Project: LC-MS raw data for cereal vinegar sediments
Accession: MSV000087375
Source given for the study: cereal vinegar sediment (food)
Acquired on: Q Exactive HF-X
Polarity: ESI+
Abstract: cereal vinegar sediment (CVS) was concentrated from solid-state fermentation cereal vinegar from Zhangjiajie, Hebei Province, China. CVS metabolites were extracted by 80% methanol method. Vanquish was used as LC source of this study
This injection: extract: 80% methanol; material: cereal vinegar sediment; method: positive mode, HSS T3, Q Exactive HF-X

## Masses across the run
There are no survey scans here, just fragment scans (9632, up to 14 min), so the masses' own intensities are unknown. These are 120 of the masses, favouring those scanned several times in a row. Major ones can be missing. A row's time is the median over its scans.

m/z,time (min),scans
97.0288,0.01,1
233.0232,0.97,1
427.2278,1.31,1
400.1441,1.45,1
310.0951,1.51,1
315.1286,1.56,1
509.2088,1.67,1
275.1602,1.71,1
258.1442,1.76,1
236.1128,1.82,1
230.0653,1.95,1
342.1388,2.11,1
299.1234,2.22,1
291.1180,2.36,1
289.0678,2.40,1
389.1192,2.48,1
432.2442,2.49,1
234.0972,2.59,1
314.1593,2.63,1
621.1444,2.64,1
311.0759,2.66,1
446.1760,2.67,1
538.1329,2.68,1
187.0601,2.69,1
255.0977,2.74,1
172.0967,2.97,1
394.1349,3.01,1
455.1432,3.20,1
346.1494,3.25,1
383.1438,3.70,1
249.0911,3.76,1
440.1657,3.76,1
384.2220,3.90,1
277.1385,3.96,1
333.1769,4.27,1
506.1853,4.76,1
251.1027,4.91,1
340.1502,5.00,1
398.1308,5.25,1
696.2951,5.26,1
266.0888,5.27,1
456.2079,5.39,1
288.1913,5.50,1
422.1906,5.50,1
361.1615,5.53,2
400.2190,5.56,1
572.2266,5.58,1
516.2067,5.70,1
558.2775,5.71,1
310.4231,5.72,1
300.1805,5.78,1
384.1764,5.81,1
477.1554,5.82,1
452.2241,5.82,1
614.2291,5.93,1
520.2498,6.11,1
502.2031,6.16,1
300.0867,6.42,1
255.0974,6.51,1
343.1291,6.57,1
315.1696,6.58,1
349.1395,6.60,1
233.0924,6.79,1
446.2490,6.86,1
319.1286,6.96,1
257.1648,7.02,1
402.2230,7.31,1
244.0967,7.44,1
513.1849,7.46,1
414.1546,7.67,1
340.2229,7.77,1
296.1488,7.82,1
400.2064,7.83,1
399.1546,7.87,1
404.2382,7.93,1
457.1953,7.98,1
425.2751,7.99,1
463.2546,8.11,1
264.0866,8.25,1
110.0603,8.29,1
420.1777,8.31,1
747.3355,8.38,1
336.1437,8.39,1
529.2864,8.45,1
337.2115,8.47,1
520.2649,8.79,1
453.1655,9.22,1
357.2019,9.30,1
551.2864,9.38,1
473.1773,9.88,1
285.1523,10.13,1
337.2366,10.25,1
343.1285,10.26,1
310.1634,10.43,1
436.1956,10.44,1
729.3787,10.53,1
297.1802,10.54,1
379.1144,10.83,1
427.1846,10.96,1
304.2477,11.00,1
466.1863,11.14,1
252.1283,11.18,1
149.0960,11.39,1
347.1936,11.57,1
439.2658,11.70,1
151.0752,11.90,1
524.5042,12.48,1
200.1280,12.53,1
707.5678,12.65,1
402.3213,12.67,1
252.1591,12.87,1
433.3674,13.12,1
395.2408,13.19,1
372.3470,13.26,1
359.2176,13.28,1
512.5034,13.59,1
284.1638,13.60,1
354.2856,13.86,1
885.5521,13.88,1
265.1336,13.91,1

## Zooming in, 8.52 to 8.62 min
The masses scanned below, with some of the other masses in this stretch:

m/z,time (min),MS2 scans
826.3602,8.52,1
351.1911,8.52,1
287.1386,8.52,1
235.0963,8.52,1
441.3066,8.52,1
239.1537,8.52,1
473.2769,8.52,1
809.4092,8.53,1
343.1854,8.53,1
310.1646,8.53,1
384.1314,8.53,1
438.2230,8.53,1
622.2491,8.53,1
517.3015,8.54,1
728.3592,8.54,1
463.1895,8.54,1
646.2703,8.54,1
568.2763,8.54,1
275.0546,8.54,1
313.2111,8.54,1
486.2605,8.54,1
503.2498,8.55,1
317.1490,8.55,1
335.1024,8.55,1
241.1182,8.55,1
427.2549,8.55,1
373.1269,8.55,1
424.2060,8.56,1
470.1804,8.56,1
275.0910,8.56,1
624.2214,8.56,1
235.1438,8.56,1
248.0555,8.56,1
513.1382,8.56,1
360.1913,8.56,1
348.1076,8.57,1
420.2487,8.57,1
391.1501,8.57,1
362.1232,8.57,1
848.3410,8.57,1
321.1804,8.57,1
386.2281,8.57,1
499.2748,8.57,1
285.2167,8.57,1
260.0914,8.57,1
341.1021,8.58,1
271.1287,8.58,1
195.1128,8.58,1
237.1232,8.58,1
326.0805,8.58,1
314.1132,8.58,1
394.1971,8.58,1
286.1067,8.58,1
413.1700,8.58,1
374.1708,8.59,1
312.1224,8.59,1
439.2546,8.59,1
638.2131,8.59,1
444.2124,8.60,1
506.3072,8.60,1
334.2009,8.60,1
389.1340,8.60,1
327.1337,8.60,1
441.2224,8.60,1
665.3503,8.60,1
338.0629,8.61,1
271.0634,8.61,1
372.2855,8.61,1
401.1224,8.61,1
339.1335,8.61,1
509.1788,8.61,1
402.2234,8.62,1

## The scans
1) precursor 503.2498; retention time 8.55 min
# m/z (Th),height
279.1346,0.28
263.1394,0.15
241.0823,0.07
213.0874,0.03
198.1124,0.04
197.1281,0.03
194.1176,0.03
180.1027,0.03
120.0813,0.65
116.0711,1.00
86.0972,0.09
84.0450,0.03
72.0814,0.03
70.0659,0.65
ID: Ion C25H35N4O7+, likely [M+H]+ of C25H34N4O7; structure open. (p = 0.95).
Peak formulas, by exact mass: 70.0659 C4H8N+; 86.0972 C5H12N+; 116.0711 C5H10NO2+; 120.0813 C8H10N+; 241.0823 C10H13N2O5+; 263.1394 C14H19N2O3+; 279.1346 C14H19N2O4+

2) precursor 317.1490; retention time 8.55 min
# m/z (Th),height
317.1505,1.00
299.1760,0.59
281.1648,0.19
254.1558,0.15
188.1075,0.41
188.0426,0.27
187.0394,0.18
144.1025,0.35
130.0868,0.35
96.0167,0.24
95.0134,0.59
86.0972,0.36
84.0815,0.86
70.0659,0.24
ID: Tentative composition C17H21N2O4+. This scan alone may not settle the call. (p = 0.86).
Peak formulas, by exact mass: 70.0659 C4H8N+; 84.0815 C5H10N+; 86.0972 C5H12N+; 95.0134 C5H3O2+; 130.0868 C6H12NO2+; 144.1025 C7H14NO2+; 187.0394 C11H7O3+; 188.1075 C12H14NO+; 317.1505 C17H21N2O4+ (precursor)

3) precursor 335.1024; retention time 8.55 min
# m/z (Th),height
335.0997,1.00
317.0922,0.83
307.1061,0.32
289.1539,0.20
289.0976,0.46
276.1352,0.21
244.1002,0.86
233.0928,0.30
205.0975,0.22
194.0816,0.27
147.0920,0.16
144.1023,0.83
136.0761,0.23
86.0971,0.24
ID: Mass differences fit CH2O2 to 289.0976. Low-mass fragments fit 147.0920 C9H11N2+, 144.1023 C7H14NO2+, 136.0761 C8H10NO+, 86.0971 C5H12N+. Formula: undetermined. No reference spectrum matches.

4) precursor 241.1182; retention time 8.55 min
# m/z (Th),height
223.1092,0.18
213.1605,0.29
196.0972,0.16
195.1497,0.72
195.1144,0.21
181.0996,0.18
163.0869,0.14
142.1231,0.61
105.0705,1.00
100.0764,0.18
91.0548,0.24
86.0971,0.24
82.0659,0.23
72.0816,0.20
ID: Mass differences fit H2O to 223.1092, CH3NO to 196.0972, CH2O2 to 195.1144. Low-mass fragments fit 163.0869 C9H11N2O+, 142.1231 C8H16NO+, 105.0705 C8H9+, 100.0764 C5H10NO+, 91.0548 C7H7+, 86.0971 C5H12N+, 82.0659 C5H8N+, 72.0816 C4H10N+. Formula: undetermined. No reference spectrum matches.

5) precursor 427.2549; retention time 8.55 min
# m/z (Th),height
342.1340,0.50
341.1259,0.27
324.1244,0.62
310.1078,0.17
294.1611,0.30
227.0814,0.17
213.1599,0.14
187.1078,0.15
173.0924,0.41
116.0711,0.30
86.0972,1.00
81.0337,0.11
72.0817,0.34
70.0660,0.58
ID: The ion is C20H35N4O6+. Another ion of the same compound would help confirm this. (p = 0.93).
Peak formulas, by exact mass: 70.0660 C4H8N+; 72.0817 C4H10N+; 81.0337 C5H5O+; 86.0972 C5H12N+; 116.0711 C5H10NO2+; 173.0924 C7H13N2O3+; 187.1078 C8H15N2O3+; 213.1599 C11H21N2O2+; 294.1611 C18H20N3O+

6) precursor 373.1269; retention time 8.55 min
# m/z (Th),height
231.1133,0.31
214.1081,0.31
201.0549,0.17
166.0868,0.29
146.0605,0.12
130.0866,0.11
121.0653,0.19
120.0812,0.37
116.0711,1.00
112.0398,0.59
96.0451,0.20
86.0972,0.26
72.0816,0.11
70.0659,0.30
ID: Low-mass fragments fit 130.0866 C6H12NO2+, 121.0653 C8H9O+, 120.0812 C8H10N+, 116.0711 C5H10NO2+, 112.0398 C5H6NO2+, 96.0451 C5H6NO+, 86.0972 C5H12N+, 72.0816 C4H10N+, 70.0659 C4H8N+. Formula candidates: C12H25N2O9S+ 0.17. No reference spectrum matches.

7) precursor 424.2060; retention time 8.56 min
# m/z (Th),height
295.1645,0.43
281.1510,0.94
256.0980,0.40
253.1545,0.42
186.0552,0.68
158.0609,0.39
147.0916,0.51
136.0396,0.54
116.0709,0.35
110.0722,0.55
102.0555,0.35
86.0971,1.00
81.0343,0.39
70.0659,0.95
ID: Tentative composition C18H31N3NaO7+. Another ion of the same compound would help confirm this. (p = 0.53).
Peak formulas, by exact mass: 70.0659 C4H8N+; 81.0343 C5H5O+; 86.0971 C5H12N+; 102.0555 C4H8NO2+; 110.0722 C5H8N3+; 116.0709 C5H10NO2+; 136.0396 C7H6NO2+; 147.0916 C9H11N2+; 158.0609 C10H8NO+; 186.0552 C11H8NO2+; 256.0980 C15H14NO3+; 281.1510 C14H21N2O4+; 295.1645 C13H24N2NaO4+

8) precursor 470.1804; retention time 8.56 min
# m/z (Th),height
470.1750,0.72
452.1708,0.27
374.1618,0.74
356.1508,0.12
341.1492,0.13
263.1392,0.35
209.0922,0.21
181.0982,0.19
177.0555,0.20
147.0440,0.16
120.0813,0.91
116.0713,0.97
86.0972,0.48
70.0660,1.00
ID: Low-mass fragments fit 120.0813 C8H10N+, 116.0713 C5H10NO2+, 86.0972 C5H12N+, 70.0660 C4H8N+. Formula: undetermined. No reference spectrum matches.

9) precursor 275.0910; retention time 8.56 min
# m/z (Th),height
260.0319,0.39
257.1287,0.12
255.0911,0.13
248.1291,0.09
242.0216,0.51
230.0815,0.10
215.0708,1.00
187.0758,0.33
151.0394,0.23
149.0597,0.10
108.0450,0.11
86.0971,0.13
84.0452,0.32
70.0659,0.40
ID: Mass differences fit C2H4O2 to 215.0708. Low-mass fragments fit 108.0450 C6H6NO+, 86.0971 C5H12N+, 84.0452 C4H6NO+, 70.0659 C4H8N+. Formula: undetermined. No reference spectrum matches.

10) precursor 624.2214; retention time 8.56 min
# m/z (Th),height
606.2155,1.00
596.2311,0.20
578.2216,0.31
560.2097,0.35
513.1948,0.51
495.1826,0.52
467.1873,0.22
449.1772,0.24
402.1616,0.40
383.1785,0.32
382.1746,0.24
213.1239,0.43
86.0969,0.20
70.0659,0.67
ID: Mass differences fit CH2O2 + H2O to 560.2097, C5H7NO3 to 495.1826. Low-mass fragments fit 86.0969 C5H12N+, 70.0659 C4H8N+. Formula candidates: C28H38N3O11S+ 0.09. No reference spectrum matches.

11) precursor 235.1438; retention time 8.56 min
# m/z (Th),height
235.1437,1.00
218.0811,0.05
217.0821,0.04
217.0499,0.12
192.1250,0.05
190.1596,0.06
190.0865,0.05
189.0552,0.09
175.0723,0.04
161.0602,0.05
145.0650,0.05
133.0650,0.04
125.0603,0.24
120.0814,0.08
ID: Tentative composition C13H19N2O2+. The call may need more than this one scan.

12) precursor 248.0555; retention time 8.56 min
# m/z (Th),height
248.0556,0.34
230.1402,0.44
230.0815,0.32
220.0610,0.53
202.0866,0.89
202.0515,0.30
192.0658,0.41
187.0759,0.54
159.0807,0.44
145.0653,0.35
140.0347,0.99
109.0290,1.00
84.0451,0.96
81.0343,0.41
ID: Ion C12H10NO5+, likely [M+H]+ of C12H9NO5; structure open. (p = 0.95).
Peak formulas, by exact mass: 81.0343 C5H5O+; 84.0451 C4H6NO+; 109.0290 C6H5O2+; 140.0347 C6H6NO3+; 145.0653 C10H9O+; 192.0658 C10H10NO3+ loss of C2O2; 202.0515 C11H8NO3+ loss of CH2O2; 220.0610 C11H10NO4+ loss of CO; 248.0556 C12H10NO5+ (precursor)

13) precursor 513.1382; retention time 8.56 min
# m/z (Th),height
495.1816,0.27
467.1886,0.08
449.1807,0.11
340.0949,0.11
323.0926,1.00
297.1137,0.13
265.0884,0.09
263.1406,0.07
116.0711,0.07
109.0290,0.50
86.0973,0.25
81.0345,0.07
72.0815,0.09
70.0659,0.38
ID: Low-mass fragments fit 116.0711 C5H10NO2+, 109.0290 C6H5O2+, 86.0973 C5H12N+, 72.0815 C4H10N+, 70.0659 C4H8N+. Formula: undetermined. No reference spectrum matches.

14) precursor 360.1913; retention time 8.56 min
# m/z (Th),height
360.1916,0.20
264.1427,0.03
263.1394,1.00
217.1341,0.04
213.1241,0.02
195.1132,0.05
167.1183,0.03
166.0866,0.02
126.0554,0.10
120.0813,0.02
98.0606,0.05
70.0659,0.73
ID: The ion is C19H26N3O4+. (p = 1.00). Class: Polypeptides.
Peak formulas, by exact mass: 70.0659 C4H8N+; 98.0606 C5H8NO+; 126.0554 C6H8NO2+; 195.1132 C10H15N2O2+; 217.1341 C13H17N2O+; 263.1394 C14H19N2O3+ loss of C5H7NO; 360.1916 C19H26N3O4+ (precursor)

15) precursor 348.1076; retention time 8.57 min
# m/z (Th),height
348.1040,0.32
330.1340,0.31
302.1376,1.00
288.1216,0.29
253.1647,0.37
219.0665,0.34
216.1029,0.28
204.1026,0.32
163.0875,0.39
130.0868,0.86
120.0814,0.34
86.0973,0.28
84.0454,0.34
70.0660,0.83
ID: Mass differences fit C5H7NO3 to 219.0665. Low-mass fragments fit 130.0868 C6H12NO2+, 120.0814 C8H10N+, 86.0973 C5H12N+, 70.0660 C4H8N+. Formula: undetermined. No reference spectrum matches.

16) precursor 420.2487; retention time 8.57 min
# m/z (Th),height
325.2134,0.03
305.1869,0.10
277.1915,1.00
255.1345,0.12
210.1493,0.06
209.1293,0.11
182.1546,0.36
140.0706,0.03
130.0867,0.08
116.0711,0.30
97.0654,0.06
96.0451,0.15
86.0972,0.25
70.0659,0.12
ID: Ion C22H34N3O5+, likely [M+H]+ of C22H33N3O5; structure open. (p = 0.72). Class: Carboxylic acids and derivatives.
Peak formulas, by exact mass: 70.0659 C4H8N+; 86.0972 C5H12N+; 96.0451 C5H6NO+; 97.0654 C6H9O+; 116.0711 C5H10NO2+; 130.0867 C6H12NO2+; 182.1546 C11H20NO+; 209.1293 C11H17N2O2+; 210.1493 C12H20NO2+; 255.1345 C12H19N2O4+; 277.1915 C16H25N2O2+; 305.1869 C17H25N2O3+

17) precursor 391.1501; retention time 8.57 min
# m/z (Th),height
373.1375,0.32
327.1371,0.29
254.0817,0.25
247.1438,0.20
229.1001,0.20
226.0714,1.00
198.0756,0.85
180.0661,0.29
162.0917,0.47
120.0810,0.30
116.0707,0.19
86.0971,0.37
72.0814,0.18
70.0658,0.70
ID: Tentative composition C19H23N2O7+. (p = 0.56).
Peak formulas, by exact mass: 70.0658 C4H8N+; 72.0814 C4H10N+; 86.0971 C5H12N+; 116.0707 C5H10NO2+; 120.0810 C8H10N+; 162.0917 C10H12NO+; 180.0661 C9H10NO3+; 226.0714 C10H12NO5+; 254.0817 C15H12NO3+

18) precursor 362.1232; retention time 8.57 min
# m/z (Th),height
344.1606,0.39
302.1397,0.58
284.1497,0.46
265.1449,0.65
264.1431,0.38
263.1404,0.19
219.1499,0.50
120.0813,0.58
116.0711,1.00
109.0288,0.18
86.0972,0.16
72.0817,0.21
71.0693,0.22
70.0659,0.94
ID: Ion C18H20NO7+, likely [M+H]+ of C18H19NO7; structure open. (p = 0.88).
Peak formulas, by exact mass: 70.0659 C4H8N+; 72.0817 C4H10N+; 86.0972 C5H12N+; 109.0288 C6H5O2+; 116.0711 C5H10NO2+; 120.0813 C8H10N+

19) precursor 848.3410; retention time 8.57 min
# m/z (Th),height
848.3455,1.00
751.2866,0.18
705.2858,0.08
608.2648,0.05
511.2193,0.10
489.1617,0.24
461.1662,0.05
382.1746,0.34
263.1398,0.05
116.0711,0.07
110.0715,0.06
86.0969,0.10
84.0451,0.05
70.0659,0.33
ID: Low-mass fragments fit 116.0711 C5H10NO2+, 110.0715 C5H8N3+, 86.0969 C5H12N+, 84.0451 C4H6NO+, 70.0659 C4H8N+. Formula: undetermined. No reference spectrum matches.

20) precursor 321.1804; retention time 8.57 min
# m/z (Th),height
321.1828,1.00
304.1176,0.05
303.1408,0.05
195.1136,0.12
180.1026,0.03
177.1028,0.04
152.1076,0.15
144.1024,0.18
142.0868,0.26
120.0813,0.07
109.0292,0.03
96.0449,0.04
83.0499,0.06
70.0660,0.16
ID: Tentative composition C17H25N2O4+. Another ion of the same compound would help confirm this. (p = 0.86).
Peak formulas, by exact mass: 70.0660 C4H8N+; 83.0499 C5H7O+; 96.0449 C5H6NO+; 109.0292 C6H5O2+; 120.0813 C8H10N+; 142.0868 C7H12NO2+; 144.1024 C7H14NO2+; 152.1076 C9H14NO+; 177.1028 C10H13N2O+; 180.1026 C10H14NO2+; 195.1136 C10H15N2O2+; 321.1828 C17H25N2O4+ (precursor)

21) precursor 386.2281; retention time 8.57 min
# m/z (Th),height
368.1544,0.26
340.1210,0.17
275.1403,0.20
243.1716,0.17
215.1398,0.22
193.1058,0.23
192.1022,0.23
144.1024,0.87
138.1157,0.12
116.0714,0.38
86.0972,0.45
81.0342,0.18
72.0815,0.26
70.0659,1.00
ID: Ion C18H32N3O6+, likely [M+H]+ of C18H31N3O6; structure open. (p = 0.95).
Peak formulas, by exact mass: 70.0659 C4H8N+; 72.0815 C4H10N+; 81.0342 C5H5O+; 86.0972 C5H12N+; 116.0714 C5H10NO2+; 144.1024 C7H14NO2+; 192.1022 C11H14NO2+; 215.1398 C10H19N2O3+; 243.1716 C12H23N2O3+; 275.1403 C15H19N2O3+

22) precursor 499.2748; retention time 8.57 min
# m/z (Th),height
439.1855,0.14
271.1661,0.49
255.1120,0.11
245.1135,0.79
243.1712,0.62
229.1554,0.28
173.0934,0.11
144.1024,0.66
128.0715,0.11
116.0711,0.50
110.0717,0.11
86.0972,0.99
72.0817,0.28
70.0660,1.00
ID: Low-mass fragments fit 173.0934 C7H13N2O3+, 144.1024 C7H14NO2+, 128.0715 C6H10NO2+, 116.0711 C5H10NO2+, 110.0717 C5H8N3+, 86.0972 C5H12N+, 70.0660 C4H8N+. Formula: undetermined. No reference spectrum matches.

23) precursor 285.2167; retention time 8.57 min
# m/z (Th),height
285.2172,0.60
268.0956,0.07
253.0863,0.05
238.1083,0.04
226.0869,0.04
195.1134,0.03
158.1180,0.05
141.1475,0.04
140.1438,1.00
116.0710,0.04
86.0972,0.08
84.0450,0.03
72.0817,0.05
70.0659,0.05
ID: Formula candidates: C15H29N2O3+ 0.89. If right, neutral C15H28N2O3, [M+H]+. Under C15H29N2O3+: fragment formulas: 158.1180 C8H16NO2+, 140.1438 C9H18N+, 116.0710 C5H10NO2+, 86.0972 C5H12N+, 72.0817 C4H10N+, 70.0659 C4H8N+. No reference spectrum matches.

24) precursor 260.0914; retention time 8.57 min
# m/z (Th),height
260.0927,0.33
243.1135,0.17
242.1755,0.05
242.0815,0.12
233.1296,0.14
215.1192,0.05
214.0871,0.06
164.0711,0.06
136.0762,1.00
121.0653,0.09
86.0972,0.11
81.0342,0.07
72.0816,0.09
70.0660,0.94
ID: The ion is C14H14NO4+. (p = 1.00).
Peak formulas, by exact mass: 70.0660 C4H8N+; 81.0342 C5H5O+; 121.0653 C8H9O+; 136.0762 C8H10NO+; 164.0711 C9H10NO2+ loss of C5H4O2; 214.0871 C13H12NO2+ loss of CH2O2; 242.0815 C14H12NO3+ loss of H2O; 260.0927 C14H14NO4+ (precursor)

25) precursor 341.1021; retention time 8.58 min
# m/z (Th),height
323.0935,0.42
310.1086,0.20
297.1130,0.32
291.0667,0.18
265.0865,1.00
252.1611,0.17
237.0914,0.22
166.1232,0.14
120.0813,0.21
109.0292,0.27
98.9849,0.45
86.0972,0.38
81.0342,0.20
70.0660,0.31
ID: Mass differences fit H2O to 323.0935, CO2 to 297.1130. Low-mass fragments fit 166.1232 C10H16NO+, 120.0813 C8H10N+, 109.0292 C6H5O2+, 86.0972 C5H12N+, 81.0342 C5H5O+, 70.0660 C4H8N+. Formula: undetermined. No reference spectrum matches.

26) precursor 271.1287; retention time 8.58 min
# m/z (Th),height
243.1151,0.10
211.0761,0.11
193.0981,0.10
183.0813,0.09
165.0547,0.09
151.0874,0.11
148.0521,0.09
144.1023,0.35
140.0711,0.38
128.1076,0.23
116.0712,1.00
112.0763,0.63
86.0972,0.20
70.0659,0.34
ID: Ion C12H19N2O5+, likely [M+H]+ of C12H18N2O5; structure open. (p = 0.98). Class: Carboxylic acids and derivatives.
Peak formulas, by exact mass: 70.0659 C4H8N+; 86.0972 C5H12N+; 112.0763 C6H10NO+; 116.0712 C5H10NO2+; 128.1076 C7H14NO+; 140.0711 C7H10NO2+; 144.1023 C7H14NO2+; 151.0874 C8H11N2O+; 165.0547 C9H9O3+; 193.0981 C10H13N2O2+ loss of C2H6O3

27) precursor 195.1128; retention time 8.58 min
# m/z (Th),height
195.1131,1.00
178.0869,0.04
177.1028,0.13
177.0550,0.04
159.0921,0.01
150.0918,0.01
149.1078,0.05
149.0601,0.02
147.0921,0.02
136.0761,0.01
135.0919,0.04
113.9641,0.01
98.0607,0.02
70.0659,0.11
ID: The ion is C10H15N2O2+. (p = 0.99).
Peak formulas, by exact mass: 70.0659 C4H8N+; 98.0607 C5H8NO+ loss of C5H7NO; 135.0919 C8H11N2+ loss of C2H4O2; 136.0761 C8H10NO+ loss of C2H5NO; 147.0921 C9H11N2+ loss of CH4O2; 149.0601 C9H9O2+ loss of CH6N2; 149.1078 C9H13N2+ loss of CH2O2; 150.0918 C9H12NO+ loss of CH3NO; 159.0921 C10H11N2+ loss of 2 H2O; 177.1028 C10H13N2O+ loss of H2O; 178.0869 C10H12NO2+ loss of NH3; 195.1131 C10H15N2O2+ (precursor)

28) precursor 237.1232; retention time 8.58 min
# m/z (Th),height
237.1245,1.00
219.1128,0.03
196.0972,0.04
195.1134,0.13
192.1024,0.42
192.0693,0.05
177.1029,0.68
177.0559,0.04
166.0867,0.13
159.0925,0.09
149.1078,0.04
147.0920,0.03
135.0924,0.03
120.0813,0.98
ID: The ion is C12H17N2O3+. (p = 1.00).
Peak formulas, by exact mass: 120.0813 C8H10N+; 149.1078 C9H13N2+ loss of C3H4O3; 159.0925 C10H11N2+ loss of C2H6O3; 166.0867 C9H12NO2+ loss of C3H5NO; 177.1029 C10H13N2O+ loss of C2H4O2; 192.1024 C11H14NO2+ loss of CH3NO; 195.1134 C10H15N2O2+ loss of C2H2O; 237.1245 C12H17N2O3+ (precursor)

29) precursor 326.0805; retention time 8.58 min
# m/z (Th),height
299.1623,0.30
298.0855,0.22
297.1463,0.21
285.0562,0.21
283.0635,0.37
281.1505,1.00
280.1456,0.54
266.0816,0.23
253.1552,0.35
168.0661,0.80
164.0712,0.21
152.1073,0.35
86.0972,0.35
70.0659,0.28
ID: Low-mass fragments fit 168.0661 C8H10NO3+, 152.1073 C9H14NO+, 86.0972 C5H12N+, 70.0659 C4H8N+. Formula: undetermined. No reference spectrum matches.

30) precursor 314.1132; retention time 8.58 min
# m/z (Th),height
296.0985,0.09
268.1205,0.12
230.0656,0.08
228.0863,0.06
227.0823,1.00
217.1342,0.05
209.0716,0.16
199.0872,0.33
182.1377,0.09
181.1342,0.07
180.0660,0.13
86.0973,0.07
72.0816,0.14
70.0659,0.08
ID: Ion C16H16N3O4+, likely [M+H]+ of C16H15N3O4; structure open. (p = 0.91).
Possible structures for C16H15N3O4 [M+H]+ (probability): Cc1nc(C(=O)NC(CO)C(=O)O)cc2c1[nH]c1ccccc12 (in silico), p=0.17; none of these, p=0.83
Peak formulas, by exact mass: 70.0659 C4H8N+; 72.0816 C4H10N+; 180.0660 C9H10NO3+; 199.0872 C12H11N2O+; 209.0716 C13H9N2O+; 227.0823 C13H11N2O2+ loss of C3H5NO2

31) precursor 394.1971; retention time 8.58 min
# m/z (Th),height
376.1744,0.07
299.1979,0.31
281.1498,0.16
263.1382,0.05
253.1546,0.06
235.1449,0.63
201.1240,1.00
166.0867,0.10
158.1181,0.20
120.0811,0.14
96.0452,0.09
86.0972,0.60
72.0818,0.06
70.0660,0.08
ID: Ion C19H28N3O6+, likely [M+H]+ of C19H27N3O6; structure open. (p = 0.98).
Peak formulas, by exact mass: 70.0660 C4H8N+; 72.0818 C4H10N+; 86.0972 C5H12N+; 96.0452 C5H6NO+; 120.0811 C8H10N+; 158.1181 C8H16NO2+; 166.0867 C9H12NO2+; 201.1240 C9H17N2O3+; 235.1449 C13H19N2O2+

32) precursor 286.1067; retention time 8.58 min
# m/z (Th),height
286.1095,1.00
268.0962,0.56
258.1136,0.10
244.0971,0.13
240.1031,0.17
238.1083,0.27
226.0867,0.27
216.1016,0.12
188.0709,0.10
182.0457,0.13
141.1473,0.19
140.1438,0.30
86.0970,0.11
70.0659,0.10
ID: Ion C16H16NO4+, likely [M+H]+ of C16H15NO4; structure open.

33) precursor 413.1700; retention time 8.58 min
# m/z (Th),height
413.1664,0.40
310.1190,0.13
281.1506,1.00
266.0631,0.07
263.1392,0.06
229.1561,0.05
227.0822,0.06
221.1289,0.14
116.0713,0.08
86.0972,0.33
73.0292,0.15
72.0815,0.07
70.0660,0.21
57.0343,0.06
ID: Low-mass fragments fit 116.0713 C5H10NO2+, 86.0972 C5H12N+, 73.0292 C3H5O2+, 72.0815 C4H10N+. Formula: undetermined. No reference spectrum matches.

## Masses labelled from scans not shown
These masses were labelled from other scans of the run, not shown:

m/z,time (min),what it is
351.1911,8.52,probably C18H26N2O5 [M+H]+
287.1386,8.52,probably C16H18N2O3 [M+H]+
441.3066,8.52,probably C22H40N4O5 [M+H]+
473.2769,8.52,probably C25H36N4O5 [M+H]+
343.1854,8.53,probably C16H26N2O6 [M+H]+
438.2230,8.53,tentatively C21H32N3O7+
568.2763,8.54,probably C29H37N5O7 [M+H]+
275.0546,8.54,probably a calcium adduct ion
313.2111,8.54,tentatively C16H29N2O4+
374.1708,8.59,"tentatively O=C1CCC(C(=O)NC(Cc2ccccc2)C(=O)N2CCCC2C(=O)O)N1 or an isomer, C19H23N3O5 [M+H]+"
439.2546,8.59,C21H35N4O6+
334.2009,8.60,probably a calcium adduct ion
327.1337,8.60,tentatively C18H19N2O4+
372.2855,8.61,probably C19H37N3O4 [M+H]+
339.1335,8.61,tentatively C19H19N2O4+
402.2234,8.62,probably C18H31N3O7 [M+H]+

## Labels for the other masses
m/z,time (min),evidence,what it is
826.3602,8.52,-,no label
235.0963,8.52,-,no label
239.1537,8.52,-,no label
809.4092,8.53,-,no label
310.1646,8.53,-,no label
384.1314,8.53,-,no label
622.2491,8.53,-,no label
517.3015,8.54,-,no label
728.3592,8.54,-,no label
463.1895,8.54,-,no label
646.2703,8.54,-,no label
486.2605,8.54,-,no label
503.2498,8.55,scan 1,probably C25H34N4O7 [M+H]+
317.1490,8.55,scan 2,tentatively C17H21N2O4+
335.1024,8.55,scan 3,no label
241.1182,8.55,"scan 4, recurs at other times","no label (perhaps background, or a peak's tail)"
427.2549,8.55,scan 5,probably C20H35N4O6+
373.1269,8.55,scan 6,no label
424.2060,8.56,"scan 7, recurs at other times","tentatively C18H31N3NaO7+ (perhaps background, or a peak's tail)"
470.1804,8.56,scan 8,no label
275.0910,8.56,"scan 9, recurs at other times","no label (perhaps background, or a peak's tail)"
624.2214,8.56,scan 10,no label
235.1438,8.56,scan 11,tentatively C13H19N2O2+
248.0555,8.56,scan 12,probably C12H9NO5 [M+H]+
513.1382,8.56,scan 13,no label
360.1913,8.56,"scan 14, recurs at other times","C19H26N3O4+ (perhaps background, or a peak's tail)"
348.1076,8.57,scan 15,no label
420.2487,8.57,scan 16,probably C22H33N3O5 [M+H]+
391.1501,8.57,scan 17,tentatively C19H23N2O7+
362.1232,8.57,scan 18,probably C18H19NO7 [M+H]+
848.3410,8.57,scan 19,no label
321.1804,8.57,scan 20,tentatively C17H25N2O4+
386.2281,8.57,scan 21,probably C18H31N3O6 [M+H]+
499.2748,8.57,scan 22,no label
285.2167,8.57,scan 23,no label
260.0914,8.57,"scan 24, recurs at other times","C14H14NO4+ (perhaps background, or a peak's tail)"
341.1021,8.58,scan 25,no label
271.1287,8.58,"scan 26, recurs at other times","probably C12H18N2O5 [M+H]+ (perhaps background, or a peak's tail)"
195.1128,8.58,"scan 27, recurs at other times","C10H15N2O2+ (perhaps background, or a peak's tail)"
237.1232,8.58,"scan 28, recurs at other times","C12H17N2O3+ (perhaps background, or a peak's tail)"
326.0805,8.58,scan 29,no label
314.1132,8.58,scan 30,probably C16H15N3O4 [M+H]+
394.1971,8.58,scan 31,probably C19H27N3O6 [M+H]+
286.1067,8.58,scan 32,probably C16H15NO4 [M+H]+
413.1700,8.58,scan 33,no label
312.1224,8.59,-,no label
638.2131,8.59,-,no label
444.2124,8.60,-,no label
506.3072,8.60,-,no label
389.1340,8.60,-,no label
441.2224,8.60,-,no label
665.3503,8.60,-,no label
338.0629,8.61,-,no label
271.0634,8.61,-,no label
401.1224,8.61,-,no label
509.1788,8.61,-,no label